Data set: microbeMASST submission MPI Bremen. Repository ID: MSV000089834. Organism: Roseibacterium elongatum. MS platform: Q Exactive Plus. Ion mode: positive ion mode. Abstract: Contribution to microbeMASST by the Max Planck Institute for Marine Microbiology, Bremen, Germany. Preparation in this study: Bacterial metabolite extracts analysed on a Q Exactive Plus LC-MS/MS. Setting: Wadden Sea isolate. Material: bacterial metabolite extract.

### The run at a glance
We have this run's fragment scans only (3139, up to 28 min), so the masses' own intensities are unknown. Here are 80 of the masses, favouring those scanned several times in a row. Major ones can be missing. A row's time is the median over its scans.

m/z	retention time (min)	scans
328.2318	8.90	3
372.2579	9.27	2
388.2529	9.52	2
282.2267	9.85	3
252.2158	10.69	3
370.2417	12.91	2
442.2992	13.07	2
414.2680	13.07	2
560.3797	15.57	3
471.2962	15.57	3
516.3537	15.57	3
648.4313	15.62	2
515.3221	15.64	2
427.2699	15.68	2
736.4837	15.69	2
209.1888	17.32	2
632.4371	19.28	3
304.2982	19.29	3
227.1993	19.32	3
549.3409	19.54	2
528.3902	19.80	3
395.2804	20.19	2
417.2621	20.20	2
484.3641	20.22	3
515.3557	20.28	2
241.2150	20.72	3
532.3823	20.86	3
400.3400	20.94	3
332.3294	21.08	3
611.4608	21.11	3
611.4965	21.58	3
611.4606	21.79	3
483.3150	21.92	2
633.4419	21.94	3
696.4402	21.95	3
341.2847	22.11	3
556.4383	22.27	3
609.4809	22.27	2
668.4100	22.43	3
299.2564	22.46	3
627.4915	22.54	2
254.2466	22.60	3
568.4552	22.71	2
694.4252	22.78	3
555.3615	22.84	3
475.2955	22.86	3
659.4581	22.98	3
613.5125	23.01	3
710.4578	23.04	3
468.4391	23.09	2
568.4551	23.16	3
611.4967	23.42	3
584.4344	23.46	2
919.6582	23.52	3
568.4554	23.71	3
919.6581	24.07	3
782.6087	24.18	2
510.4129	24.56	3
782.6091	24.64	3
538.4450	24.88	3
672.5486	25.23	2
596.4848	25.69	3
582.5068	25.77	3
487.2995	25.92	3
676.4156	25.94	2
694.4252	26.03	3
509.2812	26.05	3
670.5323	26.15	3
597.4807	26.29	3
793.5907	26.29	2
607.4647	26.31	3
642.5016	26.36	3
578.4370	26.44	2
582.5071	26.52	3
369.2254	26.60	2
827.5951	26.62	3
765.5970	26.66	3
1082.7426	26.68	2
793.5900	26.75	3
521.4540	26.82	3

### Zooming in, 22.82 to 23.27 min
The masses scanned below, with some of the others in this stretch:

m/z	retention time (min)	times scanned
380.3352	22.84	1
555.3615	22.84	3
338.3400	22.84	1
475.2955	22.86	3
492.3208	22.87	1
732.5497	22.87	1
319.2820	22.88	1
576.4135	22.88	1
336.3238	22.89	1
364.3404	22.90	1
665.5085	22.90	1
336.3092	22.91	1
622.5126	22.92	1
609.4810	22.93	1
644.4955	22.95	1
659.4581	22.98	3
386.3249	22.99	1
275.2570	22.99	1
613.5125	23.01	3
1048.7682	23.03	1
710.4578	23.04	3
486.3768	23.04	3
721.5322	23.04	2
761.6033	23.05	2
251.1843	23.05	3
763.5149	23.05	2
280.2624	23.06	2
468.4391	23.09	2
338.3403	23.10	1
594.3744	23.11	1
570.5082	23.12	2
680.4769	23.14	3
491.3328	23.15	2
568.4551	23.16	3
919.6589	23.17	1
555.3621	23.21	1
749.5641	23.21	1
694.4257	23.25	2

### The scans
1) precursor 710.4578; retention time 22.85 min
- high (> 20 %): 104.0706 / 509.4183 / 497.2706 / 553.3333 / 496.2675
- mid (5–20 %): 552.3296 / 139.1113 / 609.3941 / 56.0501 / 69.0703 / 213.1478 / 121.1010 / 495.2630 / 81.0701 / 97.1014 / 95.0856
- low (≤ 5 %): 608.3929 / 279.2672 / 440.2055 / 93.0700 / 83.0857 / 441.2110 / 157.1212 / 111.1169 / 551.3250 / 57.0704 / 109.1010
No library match. No formula scored well. By mass alone: 139.1113 C9H15O+, 121.1010 C9H13+, 104.0706 C4H10NO2+, 97.1014 C7H13+, 95.0856 C7H11+, 81.0701 C6H9+, 69.0703 C5H9+, 56.0501 C3H6N+.

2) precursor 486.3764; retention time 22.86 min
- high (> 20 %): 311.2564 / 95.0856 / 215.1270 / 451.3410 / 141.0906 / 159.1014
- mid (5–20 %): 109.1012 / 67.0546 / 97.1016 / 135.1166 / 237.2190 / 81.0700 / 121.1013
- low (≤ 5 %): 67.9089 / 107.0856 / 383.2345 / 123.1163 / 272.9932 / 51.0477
Composition C27H52NO6+; not identified further. Class: Glycerolipids.
Peak assignments: 67.0546 C5H7+; 81.0700 C6H9+; 95.0856 C7H11+; 97.1016 C7H13+; 107.0856 C8H11+; 109.1012 C8H13+; 121.1013 C9H13+; 135.1166 C10H15+; 141.0906 C8H13O2+; 159.1014 C8H15O3+; 215.1270 C11H19O4+; 451.3410 C27H47O5+ loss of H2O + NH3

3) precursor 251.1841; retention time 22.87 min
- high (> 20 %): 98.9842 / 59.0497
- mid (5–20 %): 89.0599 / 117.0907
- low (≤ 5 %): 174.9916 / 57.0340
Composition C12H27O5+; not identified further. Much of the strong signal is not assigned to this ion.

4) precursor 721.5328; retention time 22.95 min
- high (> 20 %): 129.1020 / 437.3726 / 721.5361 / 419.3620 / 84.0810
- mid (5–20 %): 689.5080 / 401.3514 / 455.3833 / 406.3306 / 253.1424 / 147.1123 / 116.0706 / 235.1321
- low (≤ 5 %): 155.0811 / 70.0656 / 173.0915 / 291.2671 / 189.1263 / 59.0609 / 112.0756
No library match. Candidate ion formulas, none certain: C41H73N2O8+ 0.64. Under C41H73N2O8+: assigned product ions: 689.5080 C40H69N2O7+, 455.3833 C26H51N2O4+, 437.3726 C26H49N2O3+, 419.3620 C26H47N2O2+, 406.3306 C25H44NO3+, 401.3514 C26H45N2O+, 253.1424 C14H21O4+, 235.1321 C14H19O3+, 147.1123 C6H15N2O2+, 129.1020 C6H13N2O+, 116.0706 C5H10NO2+, 84.0810 C5H10N+. Losses from the precursor: CH4O to 689.5080.

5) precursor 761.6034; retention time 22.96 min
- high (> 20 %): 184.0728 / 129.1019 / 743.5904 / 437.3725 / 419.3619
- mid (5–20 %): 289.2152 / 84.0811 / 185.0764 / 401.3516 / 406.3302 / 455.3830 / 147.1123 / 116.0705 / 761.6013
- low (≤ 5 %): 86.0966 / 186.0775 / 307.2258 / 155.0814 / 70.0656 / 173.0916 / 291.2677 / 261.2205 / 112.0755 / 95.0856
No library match. No formula scored well. By mass alone: 147.1123 C6H15N2O2+, 129.1019 C6H13N2O+, 116.0705 C5H10NO2+, 84.0811 C5H10N+. Often a marker: 84.0811 (lysine or pipecolate immonium); isomers are possible.

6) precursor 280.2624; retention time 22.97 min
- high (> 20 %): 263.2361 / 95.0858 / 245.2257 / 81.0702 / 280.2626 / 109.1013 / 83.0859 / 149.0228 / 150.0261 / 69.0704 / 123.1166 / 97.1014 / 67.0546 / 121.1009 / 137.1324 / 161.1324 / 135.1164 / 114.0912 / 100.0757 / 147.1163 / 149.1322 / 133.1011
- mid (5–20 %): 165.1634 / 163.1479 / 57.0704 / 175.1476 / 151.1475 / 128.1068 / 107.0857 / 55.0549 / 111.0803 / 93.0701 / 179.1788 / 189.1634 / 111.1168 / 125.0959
Tentatively the lipid FA 18:2 amide (C18H33NO, [M+H]+).
Peak assignments: 55.0549 C4H7+; 57.0704 C4H9+; 67.0546 C5H7+; 69.0704 C5H9+; 81.0702 C6H9+; 83.0859 C6H11+; 93.0701 C7H9+; 95.0858 C7H11+; 97.1014 C7H13+; 100.0757 C5H10NO+; 107.0857 C8H11+; 109.1013 C8H13+; 111.0803 C7H11O+; 111.1168 C8H15+; 114.0912 C6H12NO+; 121.1009 C9H13+; 125.0959 C8H13O+; 128.1068 C7H14NO+; 133.1011 C10H13+; 135.1164 C10H15+; 137.1324 C10H17+; 147.1163 C11H15+; 149.1322 C11H17+; 151.1475 C11H19+; 163.1479 C12H19+; 165.1634 C12H21+; 179.1788 C13H23+; 245.2257 C18H29+ loss of H2O + NH3; 263.2361 C18H31O+ loss of NH3; 280.2626 C18H34NO+ precursor

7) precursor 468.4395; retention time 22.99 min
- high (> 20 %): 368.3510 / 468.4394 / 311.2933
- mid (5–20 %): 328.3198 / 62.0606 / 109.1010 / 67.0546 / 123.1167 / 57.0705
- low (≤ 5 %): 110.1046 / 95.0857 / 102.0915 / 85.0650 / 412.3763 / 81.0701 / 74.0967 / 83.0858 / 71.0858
[M+H]+ of C29H57NO3; probably CCCCCCCCCCCCCCCCCC(=O)OCCN1C(C)(C)CC(O)CC1(C)C or a near isomer. Class: Fatty Acyls.
Peak assignments: 57.0705 C4H9+; 62.0606 C2H8NO+; 67.0546 C5H7+; 95.0857 C7H11+; 109.1010 C8H13+; 311.2933 C20H39O2+; 328.3198 C20H42NO2+; 368.3510 C23H46NO2+; 468.4394 C29H58NO3+ precursor

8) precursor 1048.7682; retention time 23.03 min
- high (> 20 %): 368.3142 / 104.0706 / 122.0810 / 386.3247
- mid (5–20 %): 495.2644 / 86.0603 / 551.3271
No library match. No formula scored well. By mass alone: 122.0810 C4H12NO3+, 104.0706 C4H10NO2+, 86.0603 C4H8NO+.

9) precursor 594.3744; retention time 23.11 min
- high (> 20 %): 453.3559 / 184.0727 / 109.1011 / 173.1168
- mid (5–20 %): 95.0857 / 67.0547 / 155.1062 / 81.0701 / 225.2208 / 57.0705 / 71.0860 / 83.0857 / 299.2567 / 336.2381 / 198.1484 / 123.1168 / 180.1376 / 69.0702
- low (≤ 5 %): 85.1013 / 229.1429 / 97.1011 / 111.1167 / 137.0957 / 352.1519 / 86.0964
Composition C29H57NO9P+; not identified further. Class: Glycerophospholipids.
Peak assignments: 57.0705 C4H9+; 67.0547 C5H7+; 69.0702 C5H9+; 71.0860 C5H11+; 81.0701 C6H9+; 83.0857 C6H11+; 85.1013 C6H13+; 95.0857 C7H11+; 97.1011 C7H13+; 109.1011 C8H13+; 111.1167 C8H15+; 155.1062 C9H15O2+; 173.1168 C9H17O3+; 180.1376 C11H18NO+; 184.0727 C5H15NO4P+; 198.1484 C11H20NO2+; 225.2208 C15H29O+; 229.1429 C12H21O4+; 299.2567 C18H35O3+; 336.2381 C16H34NO6+; 453.3559 C27H49O5+

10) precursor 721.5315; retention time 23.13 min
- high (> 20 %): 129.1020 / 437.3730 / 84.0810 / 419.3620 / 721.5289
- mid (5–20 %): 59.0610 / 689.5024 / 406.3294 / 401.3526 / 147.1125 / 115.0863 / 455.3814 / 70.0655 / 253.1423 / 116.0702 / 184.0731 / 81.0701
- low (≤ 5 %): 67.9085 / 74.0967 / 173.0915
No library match. Candidate ion formulas, none certain: C41H73N2O8+ 0.51. Under C41H73N2O8+: assigned ions: 437.3730 C26H49N2O3+, 419.3620 C26H47N2O2+, 406.3294 C25H44NO3+, 401.3526 C26H45N2O+, 253.1423 C14H21O4+, 147.1125 C6H15N2O2+, 129.1020 C6H13N2O+, 116.0702 C5H10NO2+, 115.0863 C5H11N2O+, 84.0810 C5H10N+, 81.0701 C6H9+, 70.0655 C4H8N+, 59.0610 C2H7N2+.

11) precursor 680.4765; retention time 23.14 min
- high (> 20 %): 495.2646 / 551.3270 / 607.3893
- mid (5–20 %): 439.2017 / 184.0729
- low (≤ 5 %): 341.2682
[M+NH4]+ of C42H63O4P; best candidate, uncertain: Tris(2,4-di-tert-butylphenyl)phosphate, CC(C)(C)c1ccc(OP(=O)(Oc2ccc(C(C)(C)C)cc2C(C)(C)C)Oc2ccc(C(C)(C)C)cc2C(C)(C)C)c(C(C)(C)C)c1. Class: Organic phosphoric acids and derivatives.
Possible structures for C42H63O4P [M+NH4]+ (probability): Tris(2,4-di-tert-butylphenyl)phosphate, CC(C)(C)c1ccc(OP(=O)(Oc2ccc(C(C)(C)C)cc2C(C)(C)C)Oc2ccc(C(C)(C)C)cc2C(C)(C)C)c(C(C)(C)C)c1: 63%; not listed: 37%
Peak assignments: 184.0729 C5H15NO4P+; 439.2017 C26H32O4P+; 495.2646 C30H40O4P+; 551.3270 C34H48O4P+; 607.3893 C38H56O4P+ loss of C4H11N

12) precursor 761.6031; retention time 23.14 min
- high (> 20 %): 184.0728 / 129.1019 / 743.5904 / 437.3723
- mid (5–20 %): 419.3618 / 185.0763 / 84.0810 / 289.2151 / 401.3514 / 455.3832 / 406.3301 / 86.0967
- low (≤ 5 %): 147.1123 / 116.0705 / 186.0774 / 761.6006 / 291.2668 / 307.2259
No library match. No formula scored well. By mass alone: 129.1019 C6H13N2O+, 86.0967 C5H12N+, 84.0810 C5H10N+.

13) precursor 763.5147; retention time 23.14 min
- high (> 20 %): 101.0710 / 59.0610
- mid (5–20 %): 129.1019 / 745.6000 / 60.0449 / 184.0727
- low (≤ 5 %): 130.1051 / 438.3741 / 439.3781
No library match. No formula scored well. By mass alone: 129.1019 C6H13N2O+, 101.0710 C4H9N2O+, 60.0449 C2H6NO+, 59.0610 C2H7N2+.

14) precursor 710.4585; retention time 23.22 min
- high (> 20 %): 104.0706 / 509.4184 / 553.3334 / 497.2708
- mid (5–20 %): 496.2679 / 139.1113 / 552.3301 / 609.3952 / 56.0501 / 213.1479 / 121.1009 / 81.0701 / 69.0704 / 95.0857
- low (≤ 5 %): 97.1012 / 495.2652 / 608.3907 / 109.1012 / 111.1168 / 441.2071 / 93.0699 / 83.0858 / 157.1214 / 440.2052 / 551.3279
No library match. No formula scored well. By mass alone: 139.1113 C9H15O+, 121.1009 C9H13+, 104.0706 C4H10NO2+, 95.0857 C7H11+, 81.0701 C6H9+, 69.0704 C5H9+.

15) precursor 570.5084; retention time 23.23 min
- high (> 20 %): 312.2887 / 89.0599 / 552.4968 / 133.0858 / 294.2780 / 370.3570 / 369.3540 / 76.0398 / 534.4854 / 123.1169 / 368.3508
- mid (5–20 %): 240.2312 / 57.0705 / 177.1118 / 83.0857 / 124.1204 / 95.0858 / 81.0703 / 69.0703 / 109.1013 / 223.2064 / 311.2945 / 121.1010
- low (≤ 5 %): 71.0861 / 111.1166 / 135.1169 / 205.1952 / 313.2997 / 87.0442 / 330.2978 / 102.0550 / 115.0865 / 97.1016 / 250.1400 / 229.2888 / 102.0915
Likely formula C34H67NO5 ([M+H]+, ion C34H68NO5+).
Peak assignments: 57.0705 C4H9+; 69.0703 C5H9+; 71.0861 C5H11+; 76.0398 C2H6NO2+; 81.0703 C6H9+; 83.0857 C6H11+; 95.0858 C7H11+; 109.1013 C8H13+; 111.1166 C8H15+; 121.1010 C9H13+; 135.1169 C10H15+; 205.1952 C15H25+; 223.2064 C15H27O+; 240.2312 C15H30NO+; 294.2780 C19H36NO+; 311.2945 C20H39O2+; 312.2887 C19H38NO2+; 368.3508 C23H46NO2+; 534.4854 C34H64NO3+ loss of 2 H2O; 552.4968 C34H66NO4+ loss of H2O

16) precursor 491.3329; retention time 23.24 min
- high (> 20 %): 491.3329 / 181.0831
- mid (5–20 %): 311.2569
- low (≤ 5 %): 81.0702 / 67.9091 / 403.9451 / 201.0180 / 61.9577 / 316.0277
Best ion formula, uncertain: C27H48NaO6+.
Peak assignments: 81.0702 C6H9+; 181.0831 C8H14NaO3+; 311.2569 C19H35O3+; 491.3329 C27H48NaO6+ precursor

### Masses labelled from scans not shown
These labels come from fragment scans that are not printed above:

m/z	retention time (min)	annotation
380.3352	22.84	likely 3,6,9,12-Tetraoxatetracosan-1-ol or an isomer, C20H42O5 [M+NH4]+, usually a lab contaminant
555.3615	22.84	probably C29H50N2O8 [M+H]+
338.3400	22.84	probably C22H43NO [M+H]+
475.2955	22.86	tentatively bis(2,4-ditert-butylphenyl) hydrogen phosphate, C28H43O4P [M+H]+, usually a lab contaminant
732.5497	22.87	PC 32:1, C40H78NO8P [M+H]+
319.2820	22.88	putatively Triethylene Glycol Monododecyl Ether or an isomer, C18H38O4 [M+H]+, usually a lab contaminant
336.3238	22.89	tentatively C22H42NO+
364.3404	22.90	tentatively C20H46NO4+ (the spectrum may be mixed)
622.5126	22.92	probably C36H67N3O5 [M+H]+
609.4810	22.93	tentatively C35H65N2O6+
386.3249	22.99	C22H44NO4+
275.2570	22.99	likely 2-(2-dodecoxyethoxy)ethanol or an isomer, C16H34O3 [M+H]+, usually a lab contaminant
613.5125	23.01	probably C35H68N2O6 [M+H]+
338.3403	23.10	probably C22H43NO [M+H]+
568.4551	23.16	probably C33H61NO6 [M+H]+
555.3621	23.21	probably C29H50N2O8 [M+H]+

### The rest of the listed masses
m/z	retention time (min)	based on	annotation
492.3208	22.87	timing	probably [M+NH4]+ of the molecule that gives 475.2955 (C28H43O4P), usually a lab contaminant
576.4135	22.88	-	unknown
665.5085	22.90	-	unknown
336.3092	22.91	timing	probably [M+NH4]+ of the molecule that gives 319.2820 (putatively Triethylene Glycol Monododecyl Ether or an isomer), usually a lab contaminant
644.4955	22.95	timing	probably [M+Na]+ of the molecule that gives 622.5126 (C36H67N3O5)
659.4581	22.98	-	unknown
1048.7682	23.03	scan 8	unknown
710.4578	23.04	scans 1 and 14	unknown
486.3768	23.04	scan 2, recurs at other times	C27H52NO6+ (perhaps background, or a peak's tail)
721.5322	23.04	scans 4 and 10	unknown
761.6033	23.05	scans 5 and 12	unknown
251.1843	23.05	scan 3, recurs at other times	probably C12H27O5+ (the spectrum may be mixed) (perhaps background, or a peak's tail)
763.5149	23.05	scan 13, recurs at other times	unknown (perhaps background, or a peak's tail)
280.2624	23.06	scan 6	tentatively FA 18:2 amide, C18H33NO [M+H]+
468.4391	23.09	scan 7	likely CCCCCCCCCCCCCCCCCC(=O)OCCN1C(C)(C)CC(O)CC1(C)C or an isomer, C29H57NO3 [M+H]+, usually a lab contaminant
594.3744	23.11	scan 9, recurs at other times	C29H57NO9P+ (perhaps background, or a peak's tail)
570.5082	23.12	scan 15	probably C34H67NO5 [M+H]+
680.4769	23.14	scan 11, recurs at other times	tentatively Tris(2,4-di-tert-butylphenyl)phosphate, C42H63O4P [M+NH4]+, usually a lab contaminant (perhaps background, or a peak's tail)
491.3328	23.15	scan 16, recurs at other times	tentatively C27H48NaO6+ (perhaps background, or a peak's tail)
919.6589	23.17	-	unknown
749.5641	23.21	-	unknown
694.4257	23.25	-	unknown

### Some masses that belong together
- At 22.86 min, 2 masses probably come from one molecule, tentatively bis(2,4-ditert-butylphenyl) hydrogen phosphate (C28H43O4P), usually a lab contaminant: 475.2955 [M+H]+ and 492.3208 [M+NH4]+.
- At 22.88 min, 2 masses probably come from one molecule, putatively Triethylene Glycol Monododecyl Ether or an isomer (C18H38O4), usually a lab contaminant: 319.2820 [M+H]+ and 336.3092 [M+NH4]+.
- At 22.92 min, 2 masses probably come from one molecule, C36H67N3O5: 622.5126 [M+H]+ and 644.4955 [M+Na]+.